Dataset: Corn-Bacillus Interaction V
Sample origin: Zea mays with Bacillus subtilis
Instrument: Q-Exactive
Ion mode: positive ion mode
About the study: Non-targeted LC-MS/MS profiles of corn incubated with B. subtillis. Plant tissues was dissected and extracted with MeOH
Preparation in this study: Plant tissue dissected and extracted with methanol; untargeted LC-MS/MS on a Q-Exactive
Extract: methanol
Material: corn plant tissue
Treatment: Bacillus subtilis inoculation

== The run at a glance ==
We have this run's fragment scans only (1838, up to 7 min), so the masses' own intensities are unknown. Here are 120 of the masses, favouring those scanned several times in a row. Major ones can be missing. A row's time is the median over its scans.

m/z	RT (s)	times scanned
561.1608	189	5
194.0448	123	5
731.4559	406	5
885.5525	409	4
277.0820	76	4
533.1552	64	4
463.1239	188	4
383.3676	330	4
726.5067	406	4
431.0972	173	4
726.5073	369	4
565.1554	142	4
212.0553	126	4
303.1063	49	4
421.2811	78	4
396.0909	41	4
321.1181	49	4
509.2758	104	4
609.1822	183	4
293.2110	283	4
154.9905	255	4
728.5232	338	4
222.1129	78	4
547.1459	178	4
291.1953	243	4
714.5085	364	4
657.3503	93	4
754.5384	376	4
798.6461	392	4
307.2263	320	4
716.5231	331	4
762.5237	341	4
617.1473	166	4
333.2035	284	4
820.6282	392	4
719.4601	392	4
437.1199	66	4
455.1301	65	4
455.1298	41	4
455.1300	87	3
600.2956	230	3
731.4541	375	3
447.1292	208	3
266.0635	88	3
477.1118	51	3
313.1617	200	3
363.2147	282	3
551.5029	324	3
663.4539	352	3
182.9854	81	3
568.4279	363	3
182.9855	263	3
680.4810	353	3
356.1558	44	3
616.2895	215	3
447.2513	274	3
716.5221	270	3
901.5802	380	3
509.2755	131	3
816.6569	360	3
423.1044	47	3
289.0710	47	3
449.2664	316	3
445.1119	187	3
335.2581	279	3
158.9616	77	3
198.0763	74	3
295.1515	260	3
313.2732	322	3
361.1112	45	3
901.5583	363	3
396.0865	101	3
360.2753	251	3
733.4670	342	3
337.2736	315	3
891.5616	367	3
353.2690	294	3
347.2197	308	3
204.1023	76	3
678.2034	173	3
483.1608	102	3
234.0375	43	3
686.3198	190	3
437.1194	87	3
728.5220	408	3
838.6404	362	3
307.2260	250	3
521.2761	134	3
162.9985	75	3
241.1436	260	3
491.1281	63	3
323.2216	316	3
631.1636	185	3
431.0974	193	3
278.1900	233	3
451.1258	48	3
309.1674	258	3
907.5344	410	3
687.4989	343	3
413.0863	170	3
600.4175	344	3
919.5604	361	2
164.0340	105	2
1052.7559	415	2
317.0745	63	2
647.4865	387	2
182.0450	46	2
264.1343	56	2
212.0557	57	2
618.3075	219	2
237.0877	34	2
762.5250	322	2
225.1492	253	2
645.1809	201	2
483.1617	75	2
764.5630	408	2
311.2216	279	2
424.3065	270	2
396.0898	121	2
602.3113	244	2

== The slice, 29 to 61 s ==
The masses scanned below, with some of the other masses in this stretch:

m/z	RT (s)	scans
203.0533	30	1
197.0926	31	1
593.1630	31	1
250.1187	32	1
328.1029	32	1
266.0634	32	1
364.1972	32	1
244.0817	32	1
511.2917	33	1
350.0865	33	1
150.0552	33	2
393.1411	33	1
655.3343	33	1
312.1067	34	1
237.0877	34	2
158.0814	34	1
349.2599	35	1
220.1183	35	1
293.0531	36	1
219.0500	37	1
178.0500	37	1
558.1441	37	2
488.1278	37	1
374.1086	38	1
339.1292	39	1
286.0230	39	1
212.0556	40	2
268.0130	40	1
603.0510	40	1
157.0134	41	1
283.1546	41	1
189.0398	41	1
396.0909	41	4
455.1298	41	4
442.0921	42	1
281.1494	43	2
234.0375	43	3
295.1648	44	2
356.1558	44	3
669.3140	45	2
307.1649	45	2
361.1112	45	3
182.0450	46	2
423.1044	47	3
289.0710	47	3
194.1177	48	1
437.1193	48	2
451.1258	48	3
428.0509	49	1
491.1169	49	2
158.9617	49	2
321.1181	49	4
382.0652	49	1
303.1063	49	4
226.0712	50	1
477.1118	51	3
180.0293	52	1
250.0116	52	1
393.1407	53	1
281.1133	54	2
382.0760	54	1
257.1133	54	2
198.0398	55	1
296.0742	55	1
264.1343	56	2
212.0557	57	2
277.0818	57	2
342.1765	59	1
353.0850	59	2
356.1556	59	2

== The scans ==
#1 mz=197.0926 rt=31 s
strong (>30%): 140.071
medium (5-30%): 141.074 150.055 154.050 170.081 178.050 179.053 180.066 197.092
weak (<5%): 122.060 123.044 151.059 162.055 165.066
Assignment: Ion formula C9H13N2O3+; adduct and structure open. Estimated probability 0.99.
Peak formulas, by exact mass: 197.092 precursor; 180.066 C9H10NO3+; 170.081 C8H12NO3+; 165.066 C8H9N2O2+; 162.055 C9H8NO2+; 154.050 C7H8NO3+; 150.055 C8H8NO2+; 140.071 C7H10NO2+; 123.044 C7H7O2+; 122.060 C7H8NO+

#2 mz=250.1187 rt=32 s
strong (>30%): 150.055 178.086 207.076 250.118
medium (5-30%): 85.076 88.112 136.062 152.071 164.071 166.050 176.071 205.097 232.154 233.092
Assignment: Best ion formula, uncertain: C12H16N3O3+. Another ion of the same compound would help confirm this. Estimated probability 0.62.
Peak formulas, by exact mass: 250.118 precursor; 233.092 C12H13N2O3+; 207.076 C10H11N2O3+; 205.097 C11H13N2O2+; 178.086 C10H12NO2+; 176.071 C10H10NO2+; 166.050 C8H8NO3+; 164.071 C9H10NO2+; 152.071 C8H10NO2+; 150.055 C8H8NO2+; 85.076 C4H9N2+

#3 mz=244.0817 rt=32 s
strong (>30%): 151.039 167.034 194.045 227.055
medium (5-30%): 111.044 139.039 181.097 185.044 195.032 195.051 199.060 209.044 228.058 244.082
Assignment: Ion formula C10H14NO6+; adduct and structure open. Estimated probability 1.00.
Peak formulas, by exact mass: 244.082 precursor; 227.055 C10H11O6+; 209.044 C10H9O5+; 199.060 C9H11O5+; 194.045 C9H8NO4+; 185.044 C8H9O5+; 167.034 C8H7O4+; 151.039 C8H7O3+; 139.039 C7H7O3+; 111.044 C6H7O2+

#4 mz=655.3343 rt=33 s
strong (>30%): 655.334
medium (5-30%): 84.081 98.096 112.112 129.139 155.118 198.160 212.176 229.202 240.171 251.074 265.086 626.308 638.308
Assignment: C34H47N4O9+; most likely C34H46N4O9 as [M+H]+. No structure assigned. Estimated probability 0.95.
Peak formulas, by exact mass: 655.334 precursor; 638.308 C34H44N3O9+; 626.308 C33H44N3O9+; 265.086 C17H13O3+; 240.171 C12H22N3O2+; 229.202 C11H25N4O+; 212.176 C11H22N3O+; 198.160 C10H20N3O+; 155.118 C8H15N2O+; 129.139 C7H17N2+; 112.112 C7H14N+; 98.096 C6H12N+; 84.081 C5H10N+

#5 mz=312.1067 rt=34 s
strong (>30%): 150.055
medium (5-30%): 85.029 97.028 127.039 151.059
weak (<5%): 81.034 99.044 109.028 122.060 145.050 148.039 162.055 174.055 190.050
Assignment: Best ion formula, uncertain: C14H18NO7+. Another ion of the same compound would help confirm this. Estimated probability 0.56.
Peak formulas, by exact mass: 150.055 C8H8NO2+; 127.039 C6H7O3+; 122.060 C7H8NO+; 97.028 C5H5O2+; 85.029 C4H5O2+

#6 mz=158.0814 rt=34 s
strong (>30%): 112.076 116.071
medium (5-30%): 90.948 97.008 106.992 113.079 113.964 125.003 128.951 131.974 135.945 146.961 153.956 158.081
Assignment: C7H12NO3+; most likely C7H11NO3 as [M+H]+. No structure assigned. Estimated probability 0.92.
Peak formulas, by exact mass: 158.081 precursor; 116.071 C5H10NO2+; 112.076 C6H10NO+

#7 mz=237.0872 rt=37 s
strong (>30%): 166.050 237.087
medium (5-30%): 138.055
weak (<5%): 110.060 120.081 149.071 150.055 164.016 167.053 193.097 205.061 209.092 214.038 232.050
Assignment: C11H13N2O4+; most likely C11H12N2O4 as [M+H]+. No structure assigned. Estimated probability 0.86.
Peak formulas, by exact mass: 237.087 precursor; 205.061 C10H9N2O3+; 193.097 C10H13N2O2+; 166.050 C8H8NO3+; 138.055 C7H8NO2+; 120.081 C8H10N+; 110.060 C6H8NO+

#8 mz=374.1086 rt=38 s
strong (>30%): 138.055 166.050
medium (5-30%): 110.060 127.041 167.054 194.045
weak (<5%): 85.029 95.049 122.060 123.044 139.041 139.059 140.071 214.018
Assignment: [M+H]+ of C15H19NO10; probably DIMBOA + O-Hex, COc1ccc2c(c1)OC(OC1OC(CO)C(O)C(O)C1O)C(=O)N2O or a near isomer. Estimated probability 0.72.
Peak formulas, by exact mass: 194.045 C9H8NO4+; 166.050 C8H8NO3+; 138.055 C7H8NO2+; 122.060 C7H8NO+; 110.060 C6H8NO+

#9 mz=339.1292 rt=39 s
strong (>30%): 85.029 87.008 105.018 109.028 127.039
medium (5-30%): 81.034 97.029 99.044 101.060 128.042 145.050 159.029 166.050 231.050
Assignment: C13H23O10+; most likely C13H22O10 as [M+H]+. No structure assigned. Estimated probability 0.99.
Peak formulas, by exact mass: 159.029 C6H7O5+; 145.050 C6H9O4+; 127.039 C6H7O3+; 109.028 C6H5O2+; 105.018 C3H5O4+; 101.060 C5H9O2+; 99.044 C5H7O2+; 97.029 C5H5O2+; 87.008 C3H3O3+; 85.029 C4H5O2+; 81.034 C5H5O+

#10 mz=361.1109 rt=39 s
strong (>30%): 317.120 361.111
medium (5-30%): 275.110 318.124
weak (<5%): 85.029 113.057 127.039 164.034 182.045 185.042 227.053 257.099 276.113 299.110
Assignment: C13H22NaO10+; most likely C13H22O10 as [M+Na]+. No structure assigned. Estimated probability 0.98.
Peak formulas, by exact mass: 361.111 precursor; 317.120 C12H22NaO8+; 275.110 C10H20NaO7+; 227.053 C8H12NaO6+

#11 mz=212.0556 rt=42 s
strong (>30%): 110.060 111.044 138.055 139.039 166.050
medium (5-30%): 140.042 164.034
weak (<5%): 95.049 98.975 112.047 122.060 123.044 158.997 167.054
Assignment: Likely DIMBOA, COc1ccc2c(c1)OC(O)C(=O)N2O (C9H9NO5, [M+H]+). Estimated probability 0.74.
Peak formulas, by exact mass: 166.050 C8H8NO3+; 164.034 C8H6NO3+; 139.039 C7H7O3+; 138.055 C7H8NO2+; 111.044 C6H7O2+; 110.060 C6H8NO+
Chance of each structure for C9H9NO5 [M+H]+: DIMBOA, COc1ccc2c(c1)OC(O)C(=O)N2O, p=74%; 2,5-dihydroxy-7-methoxy-4H-1,4-benzoxazin-3-one, COc1cc(O)c2c(c1)OC(O)C(=O)N2, p=3%; other, p=23%

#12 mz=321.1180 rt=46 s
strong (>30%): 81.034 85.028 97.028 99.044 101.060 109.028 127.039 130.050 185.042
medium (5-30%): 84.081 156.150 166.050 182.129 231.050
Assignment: Fragments with one fitting formula: 130.050 C5H8NO3+, 127.039 C6H7O3+, 109.028 C6H5O2+, 101.060 C5H9O2+, 99.044 C5H7O2+, 97.028 C5H5O2+, 85.028 C4H5O2+, 84.081 C5H10N+, 81.034 C5H5O+. Often a marker: 84.081 (lysine or pipecolate immonium); isomers are possible.

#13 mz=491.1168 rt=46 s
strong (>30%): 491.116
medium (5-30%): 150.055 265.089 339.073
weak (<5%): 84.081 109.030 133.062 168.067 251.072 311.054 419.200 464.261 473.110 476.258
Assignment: Mass differences fit C6H12O6 to 311.054. Fragments with one fitting formula: 84.081 C5H10N+. Often a marker: 84.081 (lysine or pipecolate immonium); isomers are possible.

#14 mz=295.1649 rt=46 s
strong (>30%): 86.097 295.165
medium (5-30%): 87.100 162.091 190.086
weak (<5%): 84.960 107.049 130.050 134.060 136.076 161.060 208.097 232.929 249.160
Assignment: Best ion formula, uncertain: C15H23N2O4+. Estimated probability 0.64. Likely class: Carboxylic acids and derivatives.
Peak formulas, by exact mass: 295.165 precursor; 249.160 C14H21N2O2+; 208.097 C11H14NO3+; 190.086 C11H12NO2+; 162.091 C10H12NO+; 134.060 C8H8NO+; 107.049 C7H7O+; 86.097 C5H12N+
Chance of each structure for C15H22N2O4 [M+H]+: H-Leu-Tyr-OH, CC(C)CC(N)C(=O)NC(Cc1ccc(O)cc1)C(=O)O, p=15%; Ile-Tyr, CCC(C)C(N)C(=O)NC(Cc1ccc(O)cc1)C(=O)O, p=5%; other, p=80%

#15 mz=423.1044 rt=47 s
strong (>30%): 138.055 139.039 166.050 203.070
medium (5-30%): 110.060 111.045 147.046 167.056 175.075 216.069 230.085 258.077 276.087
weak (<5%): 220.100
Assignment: [2M+H]+ of C9H9NO5; best candidate, uncertain: DIMBOA, COc1ccc2c(c1)OC(O)C(=O)N2O. Another ion of the same compound would help confirm this. Estimated probability 0.51.
Peak formulas, by exact mass: 276.087 C14H14NO5+; 258.077 C14H12NO4+; 203.070 C12H11O3+; 175.075 C11H11O2+; 166.050 C8H8NO3+; 139.039 C7H7O3+; 138.055 C7H8NO2+; 110.060 C6H8NO+

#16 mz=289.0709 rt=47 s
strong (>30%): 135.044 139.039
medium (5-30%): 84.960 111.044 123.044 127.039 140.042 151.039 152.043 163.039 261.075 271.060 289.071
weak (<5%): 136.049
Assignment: Level 3: related to the [M+H]+ ion of Dihydrodaidzein, O=C1c2ccc(O)cc2OCC1c1ccc(O)cc1, with +O2 (+31.9898 Da). (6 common, 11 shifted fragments) Likely C15H12O6, observed as [M+H]+. The scaffold is a hypothesis.
Peak formulas, by exact mass: 289.071 precursor; 271.060 C15H11O5+; 261.075 C14H13O5+; 163.039 C9H7O3+; 151.039 C8H7O3+; 139.039 C7H7O3+; 135.044 C8H7O2+; 127.039 C6H7O3+; 123.044 C7H7O2+; 111.044 C6H7O2+

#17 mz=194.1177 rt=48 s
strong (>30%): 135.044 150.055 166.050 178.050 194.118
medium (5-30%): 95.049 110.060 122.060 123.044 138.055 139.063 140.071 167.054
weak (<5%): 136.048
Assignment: C11H16NO2+; most likely C11H15NO2 as [M+H]+. No structure assigned. A better scan would help confirm this. Estimated probability 0.76.
Peak formulas, by exact mass: 194.118 precursor; 150.055 C8H8NO2+; 140.071 C7H10NO2+; 138.055 C7H8NO2+; 135.044 C8H7O2+; 123.044 C7H7O2+; 122.060 C7H8NO+; 110.060 C6H8NO+; 95.049 C6H7O+

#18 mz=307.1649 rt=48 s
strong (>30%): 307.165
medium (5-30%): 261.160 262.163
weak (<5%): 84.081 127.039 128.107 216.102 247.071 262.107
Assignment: Best ion formula, uncertain: C16H23N2O4+. A better scan would help confirm this. Estimated probability 0.84.
Peak formulas, by exact mass: 307.165 precursor; 261.160 C15H21N2O2+; 216.102 C13H14NO2+; 128.107 C7H14NO+; 84.081 C5H10N+

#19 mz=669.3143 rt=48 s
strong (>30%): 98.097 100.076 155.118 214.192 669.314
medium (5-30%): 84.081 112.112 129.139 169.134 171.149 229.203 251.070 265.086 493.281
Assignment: C34H45N4O10+; most likely C34H44N4O10 as [M+H]+. No structure assigned. Estimated probability 0.75.
Peak formulas, by exact mass: 669.314 precursor; 493.281 C28H37N4O4+; 265.086 C17H13O3+; 251.070 C16H11O3+; 229.203 C11H25N4O+; 214.192 C11H24N3O+; 171.149 C9H19N2O+; 169.134 C9H17N2O+; 155.118 C8H15N2O+; 129.139 C7H17N2+; 112.112 C7H14N+; 100.076 C5H10NO+; 98.097 C6H12N+; 84.081 C5H10N+

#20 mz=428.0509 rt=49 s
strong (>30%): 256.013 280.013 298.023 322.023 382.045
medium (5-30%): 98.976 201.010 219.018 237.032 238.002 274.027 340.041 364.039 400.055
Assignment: Likely metal adduct ion. Estimated probability 0.63.

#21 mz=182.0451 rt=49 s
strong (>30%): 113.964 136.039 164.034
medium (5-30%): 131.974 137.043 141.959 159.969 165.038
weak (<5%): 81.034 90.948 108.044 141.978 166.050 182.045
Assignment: [M+H]+ of C8H7NO4; probably DIBOA, O=C1C(O)Oc2ccccc2N1O or a near isomer. Estimated probability 0.76.
Peak formulas, by exact mass: 182.045 precursor; 164.034 C8H6NO3+; 136.039 C7H6NO2+
Chance of each structure for C8H7NO4 [M+H]+: DIBOA, O=C1C(O)Oc2ccccc2N1O, p=47%; O=C1Nc2ccc(O)cc2OC1O, p=4%; other, p=49%

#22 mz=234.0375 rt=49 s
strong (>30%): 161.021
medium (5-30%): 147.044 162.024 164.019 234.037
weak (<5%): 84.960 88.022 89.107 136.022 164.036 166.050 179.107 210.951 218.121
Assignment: Elutes with scan 11, and the two masses fit one molecule, C9H9NO5, as [M+H]+ there and [M+Na]+ here. [M+Na]+ of C9H9NO5; best candidate, uncertain: DIMBOA, COc1ccc2c(c1)OC(O)C(=O)N2O. Another ion of the same compound would help confirm this. Estimated probability 0.70.
Peak formulas, by exact mass: 234.037 precursor; 161.021 C7H6NaO3+; 147.044 C9H7O2+

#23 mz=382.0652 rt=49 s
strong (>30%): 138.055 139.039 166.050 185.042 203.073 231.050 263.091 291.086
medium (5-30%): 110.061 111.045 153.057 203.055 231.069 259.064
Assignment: Fragments with one fitting formula: 139.039 C7H7O3+, 138.055 C7H8NO2+.

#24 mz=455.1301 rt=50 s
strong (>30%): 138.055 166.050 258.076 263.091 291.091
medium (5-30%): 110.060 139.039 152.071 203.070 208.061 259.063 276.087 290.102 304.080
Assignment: Formula candidates: C20H27N2O6S2+ 0.55. If right, neutral C20H26N2O6S2, [M+H]+. Under C20H27N2O6S2+: assigned ions: 291.091 C12H19O6S+, 263.091 C14H15O5+, 259.063 C11H15O5S+, 258.076 C14H12NO4+, 208.061 C10H10NO4+, 203.070 C12H11O3+, 166.050 C8H8NO3+, 152.071 C8H10NO2+, 139.039 C7H7O3+, 138.055 C7H8NO2+, 110.060 C6H8NO+.

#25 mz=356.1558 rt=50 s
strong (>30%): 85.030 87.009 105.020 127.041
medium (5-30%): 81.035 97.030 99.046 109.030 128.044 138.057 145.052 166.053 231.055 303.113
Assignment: Elutes with scan 10, and the two masses fit one molecule, C13H22O10, as [M+Na]+ there and [M+NH4]+ here. That would make the ion C13H26NO10+.

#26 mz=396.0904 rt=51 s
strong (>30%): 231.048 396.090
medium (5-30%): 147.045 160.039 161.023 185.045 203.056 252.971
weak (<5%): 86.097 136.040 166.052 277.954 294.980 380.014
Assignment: This mass peaks at the same time as that of scan 8, and together they fit one molecule, C15H19NO10, as [M+H]+ there and [M+Na]+ here. Tentatively DIMBOA + O-Hex, COc1ccc2c(c1)OC(OC1OC(CO)C(O)C(O)C1O)C(=O)N2O or a related isomer (C15H19NO10, [M+Na]+). A better scan would help confirm this. Estimated probability 0.63.
Peak formulas, by exact mass: 396.090 precursor; 231.048 C7H12NaO7+; 203.056 C8H11O6+; 185.045 C8H9O5+; 161.023 C9H5O3+; 160.039 C9H6NO2+; 136.040 C7H6NO2+; 86.097 C5H12N+

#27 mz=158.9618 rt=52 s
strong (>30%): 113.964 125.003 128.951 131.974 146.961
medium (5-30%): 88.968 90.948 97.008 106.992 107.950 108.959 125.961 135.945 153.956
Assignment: Likely salt cluster ion. Estimated probability 0.80.

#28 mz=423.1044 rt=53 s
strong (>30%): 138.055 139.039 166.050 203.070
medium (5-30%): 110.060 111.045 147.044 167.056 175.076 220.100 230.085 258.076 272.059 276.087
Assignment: Best ion formula, uncertain: C18H19N2O10+. Another ion of the same compound would help confirm this. Estimated probability 0.60.
Peak formulas, by exact mass: 276.087 C14H14NO5+; 258.076 C14H12NO4+; 203.070 C12H11O3+; 175.076 C11H11O2+; 166.050 C8H8NO3+; 147.044 C9H7O2+; 139.039 C7H7O3+; 138.055 C7H8NO2+; 110.060 C6H8NO+

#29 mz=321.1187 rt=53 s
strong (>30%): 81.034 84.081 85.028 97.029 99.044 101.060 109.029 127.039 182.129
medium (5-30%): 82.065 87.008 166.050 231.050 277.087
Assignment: Fragments with one fitting formula: 127.039 C6H7O3+, 109.029 C6H5O2+, 101.060 C5H9O2+, 99.044 C5H7O2+, 97.029 C5H5O2+, 87.008 C3H3O3+, 85.028 C4H5O2+, 84.081 C5H10N+, 82.065 C5H8N+, 81.034 C5H5O+. Often a marker: 84.081 (lysine or pipecolate immonium); isomers are possible.

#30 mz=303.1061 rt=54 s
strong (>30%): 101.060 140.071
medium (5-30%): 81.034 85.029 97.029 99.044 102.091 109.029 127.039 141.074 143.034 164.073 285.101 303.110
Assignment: Fragments with one fitting formula: 143.034 C6H7O4+, 140.071 C7H10NO2+, 127.039 C6H7O3+, 109.029 C6H5O2+, 102.091 C5H12NO+, 101.060 C5H9O2+, 99.044 C5H7O2+, 97.029 C5H5O2+, 85.029 C4H5O2+, 81.034 C5H5O+.

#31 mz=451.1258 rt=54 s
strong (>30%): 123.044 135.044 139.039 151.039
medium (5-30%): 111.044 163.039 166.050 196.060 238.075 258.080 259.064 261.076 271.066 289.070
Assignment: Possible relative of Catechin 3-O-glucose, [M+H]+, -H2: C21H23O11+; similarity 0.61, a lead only. Fragments with one fitting formula: 139.039 C7H7O3+, 123.044 C7H7O2+, 111.044 C6H7O2+.

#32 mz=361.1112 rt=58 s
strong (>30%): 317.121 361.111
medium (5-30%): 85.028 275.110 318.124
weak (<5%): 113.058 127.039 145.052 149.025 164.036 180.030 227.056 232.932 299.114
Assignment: C13H22NaO10+; most likely C13H22O10 as [M+Na]+. No structure assigned. A better scan would help confirm this. Estimated probability 0.76.
Peak formulas, by exact mass: 361.111 precursor; 317.121 C12H22NaO8+; 275.110 C10H20NaO7+; 127.039 C6H7O3+; 85.028 C4H5O2+
Chance of each structure for C13H22O10 [M+Na]+: CC(O)C(C)OC1OC(COC(=O)CC(=O)O)C(O)C(O)C1O (in silico), p=10%; other, p=90%

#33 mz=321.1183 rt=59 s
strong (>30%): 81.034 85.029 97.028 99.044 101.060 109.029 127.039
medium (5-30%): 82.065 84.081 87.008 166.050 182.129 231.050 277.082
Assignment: Fragments with one fitting formula: 127.039 C6H7O3+, 109.029 C6H5O2+, 101.060 C5H9O2+, 99.044 C5H7O2+, 97.028 C5H5O2+, 87.008 C3H3O3+, 85.029 C4H5O2+, 84.081 C5H10N+, 82.065 C5H8N+, 81.034 C5H5O+. Often a marker: 84.081 (lysine or pipecolate immonium); isomers are possible.

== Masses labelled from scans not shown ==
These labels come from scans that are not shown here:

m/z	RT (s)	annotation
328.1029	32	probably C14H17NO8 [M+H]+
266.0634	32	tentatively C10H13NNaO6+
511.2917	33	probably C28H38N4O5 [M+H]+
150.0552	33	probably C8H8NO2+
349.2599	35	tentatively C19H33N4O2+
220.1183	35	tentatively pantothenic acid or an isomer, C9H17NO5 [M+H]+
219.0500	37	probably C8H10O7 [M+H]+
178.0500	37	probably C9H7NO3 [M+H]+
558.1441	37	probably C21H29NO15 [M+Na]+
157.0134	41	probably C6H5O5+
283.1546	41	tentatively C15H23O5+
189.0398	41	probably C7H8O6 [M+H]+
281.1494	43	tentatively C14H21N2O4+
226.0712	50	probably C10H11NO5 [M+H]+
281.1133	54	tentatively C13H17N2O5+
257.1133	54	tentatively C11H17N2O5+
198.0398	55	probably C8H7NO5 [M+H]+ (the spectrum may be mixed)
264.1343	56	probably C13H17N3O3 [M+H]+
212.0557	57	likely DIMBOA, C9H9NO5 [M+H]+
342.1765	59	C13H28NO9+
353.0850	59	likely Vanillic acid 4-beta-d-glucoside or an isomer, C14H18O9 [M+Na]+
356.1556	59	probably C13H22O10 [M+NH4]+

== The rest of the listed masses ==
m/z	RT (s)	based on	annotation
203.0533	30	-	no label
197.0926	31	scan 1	C9H13N2O3+
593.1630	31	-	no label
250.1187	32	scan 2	tentatively C12H16N3O3+
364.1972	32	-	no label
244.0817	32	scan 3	C10H14NO6+
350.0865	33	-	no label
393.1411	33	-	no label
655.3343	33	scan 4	probably C34H46N4O9 [M+H]+
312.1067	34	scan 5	tentatively C14H18NO7+
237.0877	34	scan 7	probably C11H12N2O4 [M+H]+
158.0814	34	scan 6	probably C7H11NO3 [M+H]+
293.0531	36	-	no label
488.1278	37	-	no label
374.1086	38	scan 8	likely DIMBOA + O-Hex or an isomer, C15H19NO10 [M+H]+
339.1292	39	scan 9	probably C13H22O10 [M+H]+
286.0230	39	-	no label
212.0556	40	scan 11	likely DIMBOA, C9H9NO5 [M+H]+
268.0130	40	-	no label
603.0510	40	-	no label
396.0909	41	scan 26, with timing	probably [M+Na]+ of the molecule that gives 374.1086 (likely DIMBOA + O-Hex or an isomer)
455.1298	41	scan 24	no label
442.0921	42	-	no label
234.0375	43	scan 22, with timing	probably [M+Na]+ of the molecule that gives 212.0556 (likely DIMBOA)
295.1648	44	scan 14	tentatively C15H23N2O4+
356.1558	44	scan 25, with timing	probably [M+NH4]+ of the molecule that gives 361.1112 (C13H22O10)
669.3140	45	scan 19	probably C34H44N4O10 [M+H]+
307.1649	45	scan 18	tentatively C16H23N2O4+
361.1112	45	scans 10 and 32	probably C13H22O10 [M+Na]+
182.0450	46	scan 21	likely DIBOA or an isomer, C8H7NO4 [M+H]+
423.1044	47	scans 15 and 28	tentatively DIMBOA, C9H9NO5 [2M+H]+
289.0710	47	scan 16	probably C15H12O6 [M+H]+
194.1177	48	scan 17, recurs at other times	probably C11H15NO2 [M+H]+ (perhaps background, or a peak's tail)
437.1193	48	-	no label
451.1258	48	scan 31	no label
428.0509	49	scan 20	probably a metal adduct ion
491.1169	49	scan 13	no label
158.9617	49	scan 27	probably a salt cluster ion
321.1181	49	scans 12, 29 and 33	no label
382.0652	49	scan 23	no label
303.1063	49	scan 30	no label
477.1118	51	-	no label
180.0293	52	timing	probably [M+H-H2O]+ of the molecule that gives 198.0398 (C8H7NO5)
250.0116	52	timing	probably [M+K]+ of the molecule that gives 212.0557 (likely DIMBOA)
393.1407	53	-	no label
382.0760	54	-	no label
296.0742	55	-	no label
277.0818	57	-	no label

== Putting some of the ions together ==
- At 38 s, 2 masses probably come from one molecule, likely DIMBOA + O-Hex or an isomer (C15H19NO10): 374.1086 [M+H]+ and 396.0909 [M+Na]+.
- At 40 s, 2 masses probably come from one molecule, likely DIMBOA (C9H9NO5): 212.0556 [M+H]+ and 234.0375 [M+Na]+.
- At 45 s, 2 masses probably come from one molecule, C13H22O10: 361.1112 [M+Na]+ and 356.1558 [M+NH4]+.
- At 55 s, 2 masses probably come from one molecule, C8H7NO5: 198.0398 [M+H]+ and 180.0293 [M+H-H2O]+.
- At 57 s, 2 masses probably come from one molecule, likely DIMBOA (C9H9NO5): 212.0557 [M+H]+ and 250.0116 [M+K]+.